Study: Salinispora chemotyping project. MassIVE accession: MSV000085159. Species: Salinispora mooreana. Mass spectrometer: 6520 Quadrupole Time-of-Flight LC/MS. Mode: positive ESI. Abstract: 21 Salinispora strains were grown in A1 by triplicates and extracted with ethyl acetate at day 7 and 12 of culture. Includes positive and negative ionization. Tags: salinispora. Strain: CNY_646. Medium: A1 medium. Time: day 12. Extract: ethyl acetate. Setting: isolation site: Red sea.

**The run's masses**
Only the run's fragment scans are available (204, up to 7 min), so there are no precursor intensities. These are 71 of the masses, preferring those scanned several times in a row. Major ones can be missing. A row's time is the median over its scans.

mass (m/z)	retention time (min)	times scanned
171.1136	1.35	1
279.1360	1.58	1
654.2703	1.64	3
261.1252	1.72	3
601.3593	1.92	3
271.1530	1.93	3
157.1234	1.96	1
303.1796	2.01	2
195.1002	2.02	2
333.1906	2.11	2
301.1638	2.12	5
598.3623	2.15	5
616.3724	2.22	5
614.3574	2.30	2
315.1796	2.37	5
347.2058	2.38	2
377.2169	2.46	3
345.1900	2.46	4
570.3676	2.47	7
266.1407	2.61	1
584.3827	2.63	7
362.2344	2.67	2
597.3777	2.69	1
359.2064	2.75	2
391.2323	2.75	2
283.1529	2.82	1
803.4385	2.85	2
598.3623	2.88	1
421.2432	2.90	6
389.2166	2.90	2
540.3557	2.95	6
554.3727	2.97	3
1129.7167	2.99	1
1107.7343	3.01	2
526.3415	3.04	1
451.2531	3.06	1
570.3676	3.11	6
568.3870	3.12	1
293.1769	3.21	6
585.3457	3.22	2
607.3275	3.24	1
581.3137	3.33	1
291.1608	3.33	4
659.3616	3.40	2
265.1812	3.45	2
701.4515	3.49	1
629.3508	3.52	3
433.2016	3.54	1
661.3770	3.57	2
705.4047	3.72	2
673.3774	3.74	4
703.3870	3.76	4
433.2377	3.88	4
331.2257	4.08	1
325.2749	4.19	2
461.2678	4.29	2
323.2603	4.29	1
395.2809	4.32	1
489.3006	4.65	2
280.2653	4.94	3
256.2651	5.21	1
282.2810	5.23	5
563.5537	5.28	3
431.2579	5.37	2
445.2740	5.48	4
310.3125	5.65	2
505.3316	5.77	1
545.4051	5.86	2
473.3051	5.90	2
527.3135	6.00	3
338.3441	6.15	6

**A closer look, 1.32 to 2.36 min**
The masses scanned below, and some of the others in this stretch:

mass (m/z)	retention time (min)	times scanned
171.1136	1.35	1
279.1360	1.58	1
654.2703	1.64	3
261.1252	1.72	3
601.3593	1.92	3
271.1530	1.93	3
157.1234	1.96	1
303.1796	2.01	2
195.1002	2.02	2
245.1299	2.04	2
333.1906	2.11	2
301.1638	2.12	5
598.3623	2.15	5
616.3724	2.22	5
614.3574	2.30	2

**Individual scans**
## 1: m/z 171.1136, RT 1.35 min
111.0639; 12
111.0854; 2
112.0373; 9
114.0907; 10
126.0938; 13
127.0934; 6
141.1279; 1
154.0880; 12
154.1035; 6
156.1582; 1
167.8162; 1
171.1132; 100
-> Ion formula C8H15N2O2+; adduct and structure open.

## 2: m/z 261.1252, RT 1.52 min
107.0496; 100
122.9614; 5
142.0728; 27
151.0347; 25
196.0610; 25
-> Likely formula C14H16N2O3 ([M+H]+, ion C14H17N2O3+).
Peak formulas, by exact mass:
107.0496: C7H7O+
Ranked candidates for C14H16N2O3 [M+H]+:
cyclo(tyrosyl-prolyl), O=C1NC(Cc2ccc(O)cc2)C(=O)N2CCCC12 (0.18)
something else (0.82)

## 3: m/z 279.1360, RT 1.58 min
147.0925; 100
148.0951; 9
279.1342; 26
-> [M+H]+ of C14H18N2O4, probably alpha-ribazole, Cc1cc2ncn(C3OC(CO)C(O)C3O)c2cc1C.
Peak formulas, by exact mass:
279.1342: precursor
147.0925: C9H11N2+ (*n1cnc2cc(C)c(C)cc21)
Ranked candidates for C14H18N2O4 [M+H]+:
alpha-ribazole, Cc1cc2ncn(C3OC(CO)C(O)C3O)c2cc1C (0.81)
something else (0.19)

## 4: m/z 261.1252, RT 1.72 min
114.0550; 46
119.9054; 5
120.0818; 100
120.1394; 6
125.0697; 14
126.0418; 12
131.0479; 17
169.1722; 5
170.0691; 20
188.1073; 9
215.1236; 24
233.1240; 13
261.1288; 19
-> [M+H]+ of C14H16N2O3; best candidate, uncertain: cyclo(Phe-4-Hyp), O=C1C(Cc2ccccc2)N=C(O)C2CC(O)CN12. Likely class: Carboxylic acids and derivatives.
Peak formulas, by exact mass:
188.1073: C12H14NO+ loss of C2H3NO2
170.0691: C7H10N2O3+•
131.0479: C9H7O+
126.0418: C5H6N2O2+•
125.0697: C6H9N2O+
120.0818: C8H10N+
114.0550: C5H8NO2+
Ranked candidates for C14H16N2O3 [M+H]+:
cyclo(Phe-4-Hyp), O=C1C(Cc2ccccc2)N=C(O)C2CC(O)CN12 (0.56)
cyclo(-L-Phe-D-6-Hyp), O=C1C(Cc2ccccc2)N=C(O)C2(O)CCCN12 (0.06)
something else (0.38)

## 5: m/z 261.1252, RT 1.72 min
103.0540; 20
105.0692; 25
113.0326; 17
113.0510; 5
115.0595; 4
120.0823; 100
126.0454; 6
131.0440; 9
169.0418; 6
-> Ion formula probably C14H17N2O3+.

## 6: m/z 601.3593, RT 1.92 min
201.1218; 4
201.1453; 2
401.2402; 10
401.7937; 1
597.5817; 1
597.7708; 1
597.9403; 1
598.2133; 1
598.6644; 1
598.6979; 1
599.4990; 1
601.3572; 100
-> [M+H]+ of C27H48N6O9; best candidate, uncertain: deferrioxamine E, O=C1CCC(O)=NCCCCCN(O)C(=O)CCC(O)=NCCCCCN(O)C(=O)CCC(O)=NCCCCCN1O. Likely class: Macrolactams.
Peak formulas, by exact mass:
601.3572: precursor
401.2402: C18H33N4O6+
201.1453: C7H17N6O+
Ranked candidates for C27H48N6O9 [M+H]+:
deferrioxamine E, O=C1CCC(O)=NCCCCCN(O)C(=O)CCC(O)=NCCCCCN(O)C(=O)CCC(O)=NCCCCCN1O (0.69)
something else (0.31)

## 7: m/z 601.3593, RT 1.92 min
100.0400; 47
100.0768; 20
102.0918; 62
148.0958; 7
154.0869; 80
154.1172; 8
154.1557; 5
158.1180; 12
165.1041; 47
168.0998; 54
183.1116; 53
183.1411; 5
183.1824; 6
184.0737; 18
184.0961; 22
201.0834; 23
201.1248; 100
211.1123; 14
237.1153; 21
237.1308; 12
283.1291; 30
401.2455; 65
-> [M+H]+ of C27H48N6O9, probably deferrioxamine E, O=C1CCC(O)=NCCCCCN(O)C(=O)CCC(O)=NCCCCCN(O)C(=O)CCC(O)=NCCCCCN1O. Likely class: Macrolactams.
Peak formulas, by exact mass:
237.1308: C6H17N6O4+
237.1153: C16H15NO+•
211.1123: C15H15O+
201.1248: C12H15N3+•
184.0961: C9H14NO3+
183.1116: C9H15N2O2+
168.0998: C7H12N4O+•
158.1180: C8H16NO2+
154.0869: C8H12NO2+
148.0958: C6H14NO3+
102.0918: C5H12NO+
100.0400: C4H6NO2+
Ranked candidates for C27H48N6O9 [M+H]+:
deferrioxamine E, O=C1CCC(O)=NCCCCCN(O)C(=O)CCC(O)=NCCCCCN(O)C(=O)CCC(O)=NCCCCCN1O (0.78)
something else (0.22)

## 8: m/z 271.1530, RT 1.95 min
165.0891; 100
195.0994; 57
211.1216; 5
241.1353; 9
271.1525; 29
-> Formula candidates: C8H24N4O4P+, score 0.24.

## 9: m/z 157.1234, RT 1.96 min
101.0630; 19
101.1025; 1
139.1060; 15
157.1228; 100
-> Ion formula probably C9H17O2+. A better scan would help confirm this.

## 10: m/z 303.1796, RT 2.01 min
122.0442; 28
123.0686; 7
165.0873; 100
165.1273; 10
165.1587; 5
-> Ion formula probably C11H23N6O4+. A better scan would help confirm this.
Peak formulas, by exact mass:
122.0442: C3H8NO4+

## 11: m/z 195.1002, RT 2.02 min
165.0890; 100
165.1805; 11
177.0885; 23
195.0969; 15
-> Likely formula C9H16O3 ([M+Na]+, ion C9H16NaO3+).
Peak formulas, by exact mass:
195.0969: precursor
177.0885: C9H14NaO2+ loss of H2O
165.0890: C8H14NaO2+ loss of CH2O

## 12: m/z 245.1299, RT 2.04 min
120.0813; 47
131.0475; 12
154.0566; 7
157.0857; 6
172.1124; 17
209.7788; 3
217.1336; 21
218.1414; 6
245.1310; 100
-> Mass differences fit CO to 217.1336. Fragments with one fitting formula: 172.1124 C12H14N+, 120.0813 C8H10N+. Formula candidates: C14H17N2O2+, score 0.45. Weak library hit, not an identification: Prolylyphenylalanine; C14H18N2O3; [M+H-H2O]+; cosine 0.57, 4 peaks.

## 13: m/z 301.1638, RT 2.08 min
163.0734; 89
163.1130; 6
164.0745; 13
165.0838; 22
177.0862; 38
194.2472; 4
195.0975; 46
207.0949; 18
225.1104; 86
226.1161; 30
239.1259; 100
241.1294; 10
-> Likely formula C11H20N6O4 ([M+H]+, ion C11H21N6O4+).
Peak formulas, by exact mass:
195.0975: C7H11N6O+
177.0862: C6H13N2O4+

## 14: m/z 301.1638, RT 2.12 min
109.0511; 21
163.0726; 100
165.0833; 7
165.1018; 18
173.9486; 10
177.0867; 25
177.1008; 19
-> Likely formula C11H20N6O4 ([M+H]+, ion C11H21N6O4+). A better scan would help confirm this.
Peak formulas, by exact mass:
177.0867: C6H13N2O4+
165.1018: C9H13N2O+
163.0726: C6H7N6+
109.0511: C4H5N4+
Ranked candidates:
COCNc1nc(N(CO)COC)nc(N(CO)COC)n1 as [M+H-H2O]+ (0.15)
COCNc1nc(NC(C)=O)nc(N(COC)COC)n1 as [M+H]+ (0.06)
COCN(CO)c1nc(NCO)nc(N(COC)COC)n1 as [M+H-H2O]+ (0.05)
COCNc1nc(N(C)COC)nc(N(C=O)COC)n1 as [M+H]+ (0.03)
something else (0.71)

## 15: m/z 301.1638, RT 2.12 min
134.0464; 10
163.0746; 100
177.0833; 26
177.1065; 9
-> Likely formula C11H20N6O4 ([M+H]+, ion C11H21N6O4+). A better scan would help confirm this.
Peak formulas, by exact mass:
134.0464: C5H4N5+
Ranked candidates:
COCNc1nc(N(CO)COC)nc(N(CO)COC)n1 as [M+H-H2O]+ (0.15)
COCNc1nc(NC(C)=O)nc(N(COC)COC)n1 as [M+H]+ (0.06)
COCN(CO)c1nc(NCO)nc(N(COC)COC)n1 as [M+H-H2O]+ (0.05)
COCNc1nc(N(C)COC)nc(N(C=O)COC)n1 as [M+H]+ (0.03)
something else (0.71)

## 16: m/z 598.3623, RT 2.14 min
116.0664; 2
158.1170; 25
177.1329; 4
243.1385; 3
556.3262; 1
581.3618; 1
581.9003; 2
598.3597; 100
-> Ion formula probably C31H52NO10+. Another ion of the same compound would help confirm this.
Peak formulas, by exact mass:
598.3597: precursor
243.1385: C16H19O2+
158.1170: C8H16NO2+

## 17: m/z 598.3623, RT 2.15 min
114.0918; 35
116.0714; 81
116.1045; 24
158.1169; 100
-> Ion formula probably C31H52NO10+. Another ion of the same compound would help confirm this.
Peak formulas, by exact mass:
158.1169: C8H16NO2+
116.0714: C5H10NO2+
114.0918: C6H12NO+

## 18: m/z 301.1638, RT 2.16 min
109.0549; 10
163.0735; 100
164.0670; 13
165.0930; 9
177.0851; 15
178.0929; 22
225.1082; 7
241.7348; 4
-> Likely formula C11H20N6O4 ([M+H]+, ion C11H21N6O4+).
Peak formulas, by exact mass:
225.1082: C8H13N6O2+ loss of C3H8O2
164.0670: C4H10N3O4+
Ranked candidates:
COCNc1nc(N(CO)COC)nc(N(CO)COC)n1 as [M+H-H2O]+ (0.18)
COCNc1nc(NC(C)=O)nc(N(COC)COC)n1 as [M+H]+ (0.07)
COCN(CO)c1nc(NCO)nc(N(COC)COC)n1 as [M+H-H2O]+ (0.06)
COCNc1nc(N(C)COC)nc(N(C=O)COC)n1 as [M+H]+ (0.04)
something else (0.65)

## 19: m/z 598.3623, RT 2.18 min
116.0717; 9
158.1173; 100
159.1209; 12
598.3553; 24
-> Ion formula probably C31H52NO10+. Another ion of the same compound would help confirm this.
Peak formulas, by exact mass:
598.3553: precursor
158.1173: C8H16NO2+

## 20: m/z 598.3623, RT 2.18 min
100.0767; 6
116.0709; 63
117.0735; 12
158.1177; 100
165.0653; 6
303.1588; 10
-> Ion formula probably C31H52NO10+. Another ion of the same compound would help confirm this.
Peak formulas, by exact mass:
303.1588: C18H23O4+
158.1177: C8H16NO2+
116.0709: C5H10NO2+

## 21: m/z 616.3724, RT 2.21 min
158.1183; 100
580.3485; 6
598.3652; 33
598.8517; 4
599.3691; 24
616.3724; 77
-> Likely formula C31H53NO11 ([M+H]+, ion C31H54NO11+). A better scan would help confirm this.
Peak formulas, by exact mass:
616.3724: precursor
599.3691: C31H53NO10+•
580.3485: C31H50NO9+ loss of 2 H2O
158.1183: C8H16NO2+

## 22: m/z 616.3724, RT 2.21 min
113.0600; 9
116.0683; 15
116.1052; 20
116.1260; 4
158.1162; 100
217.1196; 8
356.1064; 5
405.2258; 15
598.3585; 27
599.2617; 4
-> Mass differences fit H2O to 598.3585. Fragments with one fitting formula: 113.0600 C6H9O2+.

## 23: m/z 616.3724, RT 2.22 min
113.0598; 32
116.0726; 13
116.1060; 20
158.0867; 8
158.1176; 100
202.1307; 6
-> Ion formula probably C31H54NO11+.
Peak formulas, by exact mass:
158.1176: C8H16NO2+
116.1060: C6H14NO+
113.0598: C6H9O2+

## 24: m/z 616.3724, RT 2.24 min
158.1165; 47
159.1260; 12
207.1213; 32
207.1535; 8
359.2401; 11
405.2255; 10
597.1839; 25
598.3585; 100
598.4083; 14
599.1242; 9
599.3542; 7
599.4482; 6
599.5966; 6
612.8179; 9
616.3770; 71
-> Mass differences fit H2O to 598.3585.

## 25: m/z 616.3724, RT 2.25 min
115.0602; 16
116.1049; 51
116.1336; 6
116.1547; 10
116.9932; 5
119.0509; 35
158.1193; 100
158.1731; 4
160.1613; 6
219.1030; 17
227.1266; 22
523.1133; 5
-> Ion formula probably C31H54NO11+. A better scan would help confirm this. Much of the strong signal is not assigned to this ion.

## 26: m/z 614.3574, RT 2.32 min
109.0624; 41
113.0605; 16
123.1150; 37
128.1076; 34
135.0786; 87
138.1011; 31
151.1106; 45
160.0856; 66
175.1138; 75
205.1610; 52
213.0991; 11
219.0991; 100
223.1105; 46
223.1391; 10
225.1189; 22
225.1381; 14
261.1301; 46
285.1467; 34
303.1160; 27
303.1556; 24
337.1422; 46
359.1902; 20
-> Fragments with one fitting formula: 128.1076 C7H14NO+, 113.0605 C6H9O2+.

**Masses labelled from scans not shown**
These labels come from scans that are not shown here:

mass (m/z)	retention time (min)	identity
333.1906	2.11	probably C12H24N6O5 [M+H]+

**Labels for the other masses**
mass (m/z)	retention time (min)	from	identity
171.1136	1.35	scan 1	probably C8H15N2O2+
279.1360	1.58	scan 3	likely alpha-ribazole, C14H18N2O4 [M+H]+
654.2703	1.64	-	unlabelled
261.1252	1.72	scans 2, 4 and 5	tentatively cyclo(Phe-4-Hyp), C14H16N2O3 [M+H]+
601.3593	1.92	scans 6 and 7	likely deferrioxamine E, C27H48N6O9 [M+H]+
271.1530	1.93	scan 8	unlabelled
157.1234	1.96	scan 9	tentatively C9H17O2+
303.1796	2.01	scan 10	tentatively C11H23N6O4+
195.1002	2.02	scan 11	probably C9H16O3 [M+Na]+
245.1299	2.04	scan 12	unlabelled
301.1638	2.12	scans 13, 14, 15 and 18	probably C11H20N6O4 [M+H]+
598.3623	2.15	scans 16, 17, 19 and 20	tentatively C31H52NO10+
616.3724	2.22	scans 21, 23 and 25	probably C31H53NO11 [M+H]+
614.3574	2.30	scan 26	unlabelled